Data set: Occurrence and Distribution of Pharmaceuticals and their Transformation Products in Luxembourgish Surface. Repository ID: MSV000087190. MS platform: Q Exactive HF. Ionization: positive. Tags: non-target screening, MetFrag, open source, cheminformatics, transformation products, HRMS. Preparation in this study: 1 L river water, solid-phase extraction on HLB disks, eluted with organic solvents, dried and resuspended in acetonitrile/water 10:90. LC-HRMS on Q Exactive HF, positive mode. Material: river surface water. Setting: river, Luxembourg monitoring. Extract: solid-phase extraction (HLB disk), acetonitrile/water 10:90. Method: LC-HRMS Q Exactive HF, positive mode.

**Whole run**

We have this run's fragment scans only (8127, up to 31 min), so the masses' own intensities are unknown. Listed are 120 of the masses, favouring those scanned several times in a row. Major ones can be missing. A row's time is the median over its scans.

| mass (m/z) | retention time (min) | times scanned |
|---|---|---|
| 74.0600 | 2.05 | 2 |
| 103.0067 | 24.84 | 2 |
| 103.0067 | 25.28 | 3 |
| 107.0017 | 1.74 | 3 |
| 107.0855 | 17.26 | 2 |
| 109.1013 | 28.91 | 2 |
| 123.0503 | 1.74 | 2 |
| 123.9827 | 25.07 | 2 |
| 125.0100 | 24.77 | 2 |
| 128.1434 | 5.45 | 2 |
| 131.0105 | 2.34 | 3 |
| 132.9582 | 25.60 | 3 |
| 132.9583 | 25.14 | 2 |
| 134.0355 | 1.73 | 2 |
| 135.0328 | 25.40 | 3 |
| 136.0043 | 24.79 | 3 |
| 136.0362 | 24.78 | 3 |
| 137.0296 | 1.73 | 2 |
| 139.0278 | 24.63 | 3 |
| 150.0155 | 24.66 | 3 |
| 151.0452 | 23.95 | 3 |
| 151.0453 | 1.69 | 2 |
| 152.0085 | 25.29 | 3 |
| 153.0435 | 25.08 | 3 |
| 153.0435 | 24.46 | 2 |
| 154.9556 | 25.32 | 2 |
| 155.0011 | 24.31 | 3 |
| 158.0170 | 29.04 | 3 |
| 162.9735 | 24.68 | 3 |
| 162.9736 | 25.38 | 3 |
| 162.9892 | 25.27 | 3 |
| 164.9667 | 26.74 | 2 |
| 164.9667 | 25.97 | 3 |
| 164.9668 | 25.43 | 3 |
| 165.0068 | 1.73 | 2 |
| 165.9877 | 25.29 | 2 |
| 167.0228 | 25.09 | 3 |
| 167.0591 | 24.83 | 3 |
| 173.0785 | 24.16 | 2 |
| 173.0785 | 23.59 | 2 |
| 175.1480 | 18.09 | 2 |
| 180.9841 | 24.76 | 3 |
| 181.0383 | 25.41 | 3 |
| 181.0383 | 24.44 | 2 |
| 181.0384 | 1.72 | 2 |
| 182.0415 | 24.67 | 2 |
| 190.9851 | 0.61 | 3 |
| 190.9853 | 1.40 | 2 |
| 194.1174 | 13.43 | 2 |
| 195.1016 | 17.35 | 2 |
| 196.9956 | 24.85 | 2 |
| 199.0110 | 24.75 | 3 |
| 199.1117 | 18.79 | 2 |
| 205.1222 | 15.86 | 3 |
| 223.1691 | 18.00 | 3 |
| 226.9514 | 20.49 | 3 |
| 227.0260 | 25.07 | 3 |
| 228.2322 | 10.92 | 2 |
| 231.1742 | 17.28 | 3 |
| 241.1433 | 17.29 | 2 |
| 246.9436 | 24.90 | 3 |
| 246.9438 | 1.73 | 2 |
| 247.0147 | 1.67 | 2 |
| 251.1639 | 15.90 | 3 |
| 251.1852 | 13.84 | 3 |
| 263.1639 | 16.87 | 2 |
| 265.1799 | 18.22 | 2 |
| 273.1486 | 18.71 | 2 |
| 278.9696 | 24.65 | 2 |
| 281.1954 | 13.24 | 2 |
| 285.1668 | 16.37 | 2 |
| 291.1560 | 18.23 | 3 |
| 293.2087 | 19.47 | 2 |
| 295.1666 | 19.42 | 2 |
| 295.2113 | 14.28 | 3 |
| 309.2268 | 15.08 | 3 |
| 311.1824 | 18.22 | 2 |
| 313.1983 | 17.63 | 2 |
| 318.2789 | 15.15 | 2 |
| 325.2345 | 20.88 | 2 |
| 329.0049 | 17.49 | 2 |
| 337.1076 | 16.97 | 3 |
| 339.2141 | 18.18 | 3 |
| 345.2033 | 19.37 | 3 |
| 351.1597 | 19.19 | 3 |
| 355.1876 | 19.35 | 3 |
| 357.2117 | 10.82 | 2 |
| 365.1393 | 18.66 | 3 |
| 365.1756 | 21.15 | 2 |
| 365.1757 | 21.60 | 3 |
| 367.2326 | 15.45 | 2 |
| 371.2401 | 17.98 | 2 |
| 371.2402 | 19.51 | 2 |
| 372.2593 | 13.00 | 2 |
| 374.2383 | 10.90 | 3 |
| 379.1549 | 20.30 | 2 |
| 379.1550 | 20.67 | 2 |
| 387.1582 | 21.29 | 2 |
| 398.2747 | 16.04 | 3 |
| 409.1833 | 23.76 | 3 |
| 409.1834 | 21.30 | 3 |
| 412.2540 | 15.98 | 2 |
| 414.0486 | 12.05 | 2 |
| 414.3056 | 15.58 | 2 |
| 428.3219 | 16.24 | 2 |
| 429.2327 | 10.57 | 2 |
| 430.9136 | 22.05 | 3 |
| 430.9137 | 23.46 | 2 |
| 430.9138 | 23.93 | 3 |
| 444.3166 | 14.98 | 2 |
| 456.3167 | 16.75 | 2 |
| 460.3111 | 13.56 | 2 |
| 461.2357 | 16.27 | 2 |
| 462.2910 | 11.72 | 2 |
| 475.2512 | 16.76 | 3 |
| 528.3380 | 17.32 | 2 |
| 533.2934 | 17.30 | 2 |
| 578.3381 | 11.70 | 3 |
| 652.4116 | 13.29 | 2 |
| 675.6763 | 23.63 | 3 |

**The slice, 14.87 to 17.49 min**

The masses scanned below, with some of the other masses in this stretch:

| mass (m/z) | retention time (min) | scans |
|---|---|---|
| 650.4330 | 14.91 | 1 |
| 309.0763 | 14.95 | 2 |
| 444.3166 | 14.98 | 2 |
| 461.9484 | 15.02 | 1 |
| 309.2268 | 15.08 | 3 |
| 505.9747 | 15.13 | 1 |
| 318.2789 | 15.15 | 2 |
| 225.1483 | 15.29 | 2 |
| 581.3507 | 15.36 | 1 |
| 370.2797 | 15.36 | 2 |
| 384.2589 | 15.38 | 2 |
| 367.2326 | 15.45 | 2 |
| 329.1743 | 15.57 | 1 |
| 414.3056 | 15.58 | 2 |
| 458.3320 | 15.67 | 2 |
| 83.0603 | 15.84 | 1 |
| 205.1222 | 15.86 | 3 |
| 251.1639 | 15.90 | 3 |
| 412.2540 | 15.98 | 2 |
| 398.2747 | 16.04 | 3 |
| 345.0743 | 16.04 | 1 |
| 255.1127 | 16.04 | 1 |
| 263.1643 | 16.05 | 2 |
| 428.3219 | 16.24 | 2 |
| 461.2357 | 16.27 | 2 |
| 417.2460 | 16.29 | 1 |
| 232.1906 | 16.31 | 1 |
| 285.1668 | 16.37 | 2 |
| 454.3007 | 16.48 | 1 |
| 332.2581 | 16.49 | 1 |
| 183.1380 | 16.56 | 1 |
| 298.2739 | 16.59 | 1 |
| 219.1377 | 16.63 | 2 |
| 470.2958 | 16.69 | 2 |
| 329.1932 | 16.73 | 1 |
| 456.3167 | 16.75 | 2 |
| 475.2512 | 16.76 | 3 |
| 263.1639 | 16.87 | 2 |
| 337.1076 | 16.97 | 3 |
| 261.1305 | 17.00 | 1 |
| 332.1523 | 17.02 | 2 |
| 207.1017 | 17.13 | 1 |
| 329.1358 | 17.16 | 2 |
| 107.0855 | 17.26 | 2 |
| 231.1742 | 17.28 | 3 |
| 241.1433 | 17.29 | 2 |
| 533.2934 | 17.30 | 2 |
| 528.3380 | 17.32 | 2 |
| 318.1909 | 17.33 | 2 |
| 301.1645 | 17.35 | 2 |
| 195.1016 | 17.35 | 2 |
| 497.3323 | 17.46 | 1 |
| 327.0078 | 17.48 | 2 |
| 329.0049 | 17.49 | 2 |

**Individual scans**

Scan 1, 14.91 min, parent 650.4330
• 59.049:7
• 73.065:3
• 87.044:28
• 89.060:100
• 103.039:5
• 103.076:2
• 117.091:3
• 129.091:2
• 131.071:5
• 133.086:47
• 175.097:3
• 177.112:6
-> Ion C29H64NO14+, likely [M+NH4]+ of C29H60O14; structure open. Class: Organooxygen compounds.

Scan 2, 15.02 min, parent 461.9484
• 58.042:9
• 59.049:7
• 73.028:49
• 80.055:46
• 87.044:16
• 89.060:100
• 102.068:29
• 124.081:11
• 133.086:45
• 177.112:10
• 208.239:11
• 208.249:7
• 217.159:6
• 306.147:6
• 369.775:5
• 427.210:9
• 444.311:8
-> Fragments with one fitting formula: 133.086 C6H13O3+, 89.060 C4H9O2+, 87.044 C4H7O2+, 73.028 C3H5O2+, 59.049 C3H7O+. No confident formula. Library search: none.

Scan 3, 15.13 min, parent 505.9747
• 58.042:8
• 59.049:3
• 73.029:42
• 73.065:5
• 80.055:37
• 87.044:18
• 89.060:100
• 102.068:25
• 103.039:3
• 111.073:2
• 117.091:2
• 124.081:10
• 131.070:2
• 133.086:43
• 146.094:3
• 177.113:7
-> Fragments with one fitting formula: 133.086 C6H13O3+, 89.060 C4H9O2+, 87.044 C4H7O2+, 73.065 C4H9O+, 73.029 C3H5O2+. No confident formula. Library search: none.

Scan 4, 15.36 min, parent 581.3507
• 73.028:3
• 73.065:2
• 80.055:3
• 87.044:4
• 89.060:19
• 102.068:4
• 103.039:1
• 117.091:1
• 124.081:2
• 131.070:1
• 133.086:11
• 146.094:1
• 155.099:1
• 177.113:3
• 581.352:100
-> Ion C26H54NaO12+, likely [M+Na]+ of C26H54O12; structure open. Class: Organooxygen compounds. Another ion of the same compound would help confirm this.

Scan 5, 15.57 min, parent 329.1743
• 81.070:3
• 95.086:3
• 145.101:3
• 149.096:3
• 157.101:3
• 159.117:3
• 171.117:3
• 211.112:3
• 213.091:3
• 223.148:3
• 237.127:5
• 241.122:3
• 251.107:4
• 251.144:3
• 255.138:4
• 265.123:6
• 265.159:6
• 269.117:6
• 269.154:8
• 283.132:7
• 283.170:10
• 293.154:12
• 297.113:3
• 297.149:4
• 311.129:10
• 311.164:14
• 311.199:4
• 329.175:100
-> Fragment formulas: 311.164 C20H23O3+, 293.154 C20H21O2+, 283.170 C19H23O2+, 283.132 C18H19O3+, 269.154 C18H21O2+, 265.159 C19H21O+. Composition C20H25O4+; not identified further.

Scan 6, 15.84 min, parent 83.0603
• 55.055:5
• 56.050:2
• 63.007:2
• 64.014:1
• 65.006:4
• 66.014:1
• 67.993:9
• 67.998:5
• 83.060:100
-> Neutral losses: HCN to 56.050. Ion C4H7N2+, likely [M+H]+ of C4H6N2; structure open.

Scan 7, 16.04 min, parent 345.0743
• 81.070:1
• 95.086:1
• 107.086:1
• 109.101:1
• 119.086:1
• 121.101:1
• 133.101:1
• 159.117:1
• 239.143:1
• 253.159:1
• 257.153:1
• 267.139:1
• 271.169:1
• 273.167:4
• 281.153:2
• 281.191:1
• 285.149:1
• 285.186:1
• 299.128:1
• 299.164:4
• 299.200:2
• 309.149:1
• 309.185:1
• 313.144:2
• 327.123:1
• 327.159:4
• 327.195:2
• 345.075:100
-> Fragments with one fitting formula: 159.117 C12H15+, 133.101 C10H13+, 119.086 C9H11+, 107.086 C8H11+, 81.070 C6H9+. No confident formula. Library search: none.

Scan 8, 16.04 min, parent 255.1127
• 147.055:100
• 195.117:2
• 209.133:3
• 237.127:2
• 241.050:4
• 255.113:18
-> Best ion formula, uncertain: C15H15N2O2+.

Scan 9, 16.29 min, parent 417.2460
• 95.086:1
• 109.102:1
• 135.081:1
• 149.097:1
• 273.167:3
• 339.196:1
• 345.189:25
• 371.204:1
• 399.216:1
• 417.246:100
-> Best ion formula, uncertain: C19H38NaO8+. Another ion of the same compound would help confirm this.

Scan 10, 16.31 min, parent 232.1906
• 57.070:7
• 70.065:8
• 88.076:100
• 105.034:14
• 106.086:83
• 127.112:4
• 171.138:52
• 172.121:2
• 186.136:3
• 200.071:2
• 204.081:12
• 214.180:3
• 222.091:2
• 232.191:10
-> Peaks explained: 171.138 C10H19O2+, 106.086 C4H12NO2+, 88.076 C4H10NO+. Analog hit: Lauryl diethanolamide | CCCCCCCCCCCC(=O)N(CCO)CCO | [M+H]+ | delta -56.0626 | -C4H8. Likely C12H25NO3, observed as [M+H]+. Reads as C4H8 fewer (shorter chain). Treat the relationship as a lead only.

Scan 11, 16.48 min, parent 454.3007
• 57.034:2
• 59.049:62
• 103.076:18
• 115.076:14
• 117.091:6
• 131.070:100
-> Fragment formulas: 131.070 C6H11O3+, 115.076 C6H11O2+, 103.076 C5H11O2+, 59.049 C3H7O+. Best ion formula, uncertain: C21H44NO9+.

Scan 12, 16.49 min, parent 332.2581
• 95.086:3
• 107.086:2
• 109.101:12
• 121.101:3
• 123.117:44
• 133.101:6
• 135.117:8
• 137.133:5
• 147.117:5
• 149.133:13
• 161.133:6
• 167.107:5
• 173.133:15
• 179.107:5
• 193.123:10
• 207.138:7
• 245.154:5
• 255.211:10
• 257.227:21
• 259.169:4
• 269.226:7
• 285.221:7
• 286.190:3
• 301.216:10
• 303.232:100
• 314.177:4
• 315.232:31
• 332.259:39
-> Fragment formulas: 303.232 C20H31O2+, 123.117 C9H15+. Composition C21H34NO2+; not identified further.

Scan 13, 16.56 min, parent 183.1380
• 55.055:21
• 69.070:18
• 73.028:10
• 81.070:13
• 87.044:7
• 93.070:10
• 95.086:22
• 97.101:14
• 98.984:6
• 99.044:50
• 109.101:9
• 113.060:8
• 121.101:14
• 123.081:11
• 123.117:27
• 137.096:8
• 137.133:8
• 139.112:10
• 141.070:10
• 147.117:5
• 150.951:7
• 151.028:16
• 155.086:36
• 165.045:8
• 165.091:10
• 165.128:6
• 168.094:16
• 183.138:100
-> Composition C11H19O2+; not identified further.

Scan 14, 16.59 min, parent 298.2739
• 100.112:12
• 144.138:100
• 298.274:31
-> [M+H]+ of C18H35NO2; best candidate, uncertain: Spiroxamine, CCCN(CC)CC1COC2(CCC(C(C)(C)C)CC2)O1.
Possible structures for C18H35NO2 [M+H]+ (probability): Spiroxamine, CCCN(CC)CC1COC2(CCC(C(C)(C)C)CC2)O1: 66%; other: 34%

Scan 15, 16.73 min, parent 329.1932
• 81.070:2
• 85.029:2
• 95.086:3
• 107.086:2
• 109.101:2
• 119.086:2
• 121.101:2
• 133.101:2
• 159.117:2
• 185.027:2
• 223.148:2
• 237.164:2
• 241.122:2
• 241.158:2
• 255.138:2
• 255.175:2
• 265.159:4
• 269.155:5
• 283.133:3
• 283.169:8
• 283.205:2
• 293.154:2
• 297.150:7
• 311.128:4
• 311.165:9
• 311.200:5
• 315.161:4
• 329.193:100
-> Fragments with one fitting formula: 159.117 C12H15+, 121.101 C9H13+, 109.101 C8H13+, 107.086 C8H11+, 95.086 C7H11+. No confident formula. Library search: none.

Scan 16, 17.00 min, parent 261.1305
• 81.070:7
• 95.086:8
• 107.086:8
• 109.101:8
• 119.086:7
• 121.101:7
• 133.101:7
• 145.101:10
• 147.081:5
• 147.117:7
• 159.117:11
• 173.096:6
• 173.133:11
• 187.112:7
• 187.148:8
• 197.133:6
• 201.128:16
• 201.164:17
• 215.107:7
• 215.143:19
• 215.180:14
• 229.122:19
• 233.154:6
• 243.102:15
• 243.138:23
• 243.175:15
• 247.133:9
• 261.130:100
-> Fragments with one fitting formula: 173.133 C13H17+, 159.117 C12H15+, 145.101 C11H13+, 109.101 C8H13+, 107.086 C8H11+. No confident formula. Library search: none.

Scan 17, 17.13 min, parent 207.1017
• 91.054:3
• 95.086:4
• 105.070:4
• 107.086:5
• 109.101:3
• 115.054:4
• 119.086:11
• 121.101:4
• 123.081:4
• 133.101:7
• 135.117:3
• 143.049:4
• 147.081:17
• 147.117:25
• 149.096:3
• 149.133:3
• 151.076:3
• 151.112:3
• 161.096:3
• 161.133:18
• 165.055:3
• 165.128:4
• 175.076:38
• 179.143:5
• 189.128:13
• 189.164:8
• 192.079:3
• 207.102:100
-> Composition C12H15O3+; not identified further.

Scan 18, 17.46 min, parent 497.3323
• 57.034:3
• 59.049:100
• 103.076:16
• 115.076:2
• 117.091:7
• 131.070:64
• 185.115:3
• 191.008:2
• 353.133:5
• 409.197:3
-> Ion C24H49O10+, likely [M+H]+ of C24H48O10; structure open.
Possible structures for C24H48O10 [M+H]+ (probability): CC(O)COC(C)COC(C)COC(C)COC(C)COC(C)COC(C)COC(C)C(=O)O (in silico): 18%; CC(O)COC(C)COC(C)COC(C)C(=O)OC(C)COC(C)COC(C)COC(C)CO: 5%; CC(O)COC(C)COC(C)COC(C)COC(C)COC(C)COC(C)COCCC(=O)O: 4%; other: 73%

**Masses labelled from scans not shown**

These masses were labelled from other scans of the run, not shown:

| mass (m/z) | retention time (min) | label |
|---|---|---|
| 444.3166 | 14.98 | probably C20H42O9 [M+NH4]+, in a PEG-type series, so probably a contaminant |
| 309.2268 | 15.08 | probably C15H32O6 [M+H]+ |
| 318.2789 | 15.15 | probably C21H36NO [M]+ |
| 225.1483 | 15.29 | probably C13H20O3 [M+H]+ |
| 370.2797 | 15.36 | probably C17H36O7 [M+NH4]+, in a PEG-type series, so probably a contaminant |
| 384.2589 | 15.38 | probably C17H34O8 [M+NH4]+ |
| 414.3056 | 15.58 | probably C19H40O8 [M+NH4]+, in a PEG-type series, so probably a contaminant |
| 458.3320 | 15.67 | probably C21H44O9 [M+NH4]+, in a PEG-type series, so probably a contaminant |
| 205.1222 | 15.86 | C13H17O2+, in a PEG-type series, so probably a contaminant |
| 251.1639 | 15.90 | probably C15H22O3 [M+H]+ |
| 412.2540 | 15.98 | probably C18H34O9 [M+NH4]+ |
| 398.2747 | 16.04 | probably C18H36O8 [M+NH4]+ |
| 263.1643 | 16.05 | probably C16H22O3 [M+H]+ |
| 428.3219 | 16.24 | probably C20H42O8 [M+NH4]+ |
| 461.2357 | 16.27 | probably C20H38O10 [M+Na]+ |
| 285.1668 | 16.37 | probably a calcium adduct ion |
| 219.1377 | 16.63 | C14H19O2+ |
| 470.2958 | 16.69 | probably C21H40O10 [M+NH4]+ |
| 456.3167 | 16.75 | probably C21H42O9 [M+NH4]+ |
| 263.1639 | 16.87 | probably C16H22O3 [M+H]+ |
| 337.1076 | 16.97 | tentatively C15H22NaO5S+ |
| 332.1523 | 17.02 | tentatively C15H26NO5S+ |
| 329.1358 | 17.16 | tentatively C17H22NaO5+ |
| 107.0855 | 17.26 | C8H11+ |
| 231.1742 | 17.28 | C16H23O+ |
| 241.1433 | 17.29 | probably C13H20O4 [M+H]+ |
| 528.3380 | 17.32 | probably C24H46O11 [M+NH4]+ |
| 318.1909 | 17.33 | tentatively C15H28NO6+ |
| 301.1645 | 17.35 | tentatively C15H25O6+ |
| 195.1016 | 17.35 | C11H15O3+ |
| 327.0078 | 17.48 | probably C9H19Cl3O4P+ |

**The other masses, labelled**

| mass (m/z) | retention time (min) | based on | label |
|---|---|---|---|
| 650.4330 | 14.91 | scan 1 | probably C29H60O14 [M+NH4]+, in a PEG-type series, so probably a contaminant |
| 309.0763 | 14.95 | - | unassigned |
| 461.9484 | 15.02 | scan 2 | unassigned |
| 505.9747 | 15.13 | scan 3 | unassigned |
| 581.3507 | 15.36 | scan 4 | probably C26H54O12 [M+Na]+ |
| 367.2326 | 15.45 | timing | probably [M+H]+ of the molecule that gives 384.2589 (C17H34O8) |
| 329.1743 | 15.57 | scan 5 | C20H25O4+ |
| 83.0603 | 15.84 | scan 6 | probably C4H6N2 [M+H]+ |
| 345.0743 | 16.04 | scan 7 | unassigned |
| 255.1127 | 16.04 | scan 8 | tentatively C15H15N2O2+ |
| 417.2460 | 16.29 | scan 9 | tentatively C19H38NaO8+ |
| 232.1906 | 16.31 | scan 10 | probably C12H25NO3 [M+H]+ |
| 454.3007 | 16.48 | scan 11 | tentatively C21H44NO9+ |
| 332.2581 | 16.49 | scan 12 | C21H34NO2+ |
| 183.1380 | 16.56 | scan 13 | C11H19O2+ |
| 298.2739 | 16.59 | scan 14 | tentatively Spiroxamine, C18H35NO2 [M+H]+ |
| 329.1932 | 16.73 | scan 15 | unassigned |
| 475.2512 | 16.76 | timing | probably [M+Na]+ of the molecule that gives 470.2958 (C21H40O10) |
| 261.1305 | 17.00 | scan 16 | unassigned |
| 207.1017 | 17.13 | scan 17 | C12H15O3+ |
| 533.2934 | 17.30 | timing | probably [M+Na]+ of the molecule that gives 528.3380 (C24H46O11) |
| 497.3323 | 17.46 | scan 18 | probably C24H48O10 [M+H]+ |
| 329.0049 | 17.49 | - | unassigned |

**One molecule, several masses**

- At 15.38 min, 2 masses probably come from one molecule, C17H34O8: 384.2589 [M+NH4]+ and 367.2326 [M+H]+.
- At 16.69 min, 2 masses probably come from one molecule, C21H40O10: 470.2958 [M+NH4]+ and 475.2512 [M+Na]+.
- At 17.32 min, 2 masses probably come from one molecule, C24H46O11: 528.3380 [M+NH4]+ and 533.2934 [M+Na]+.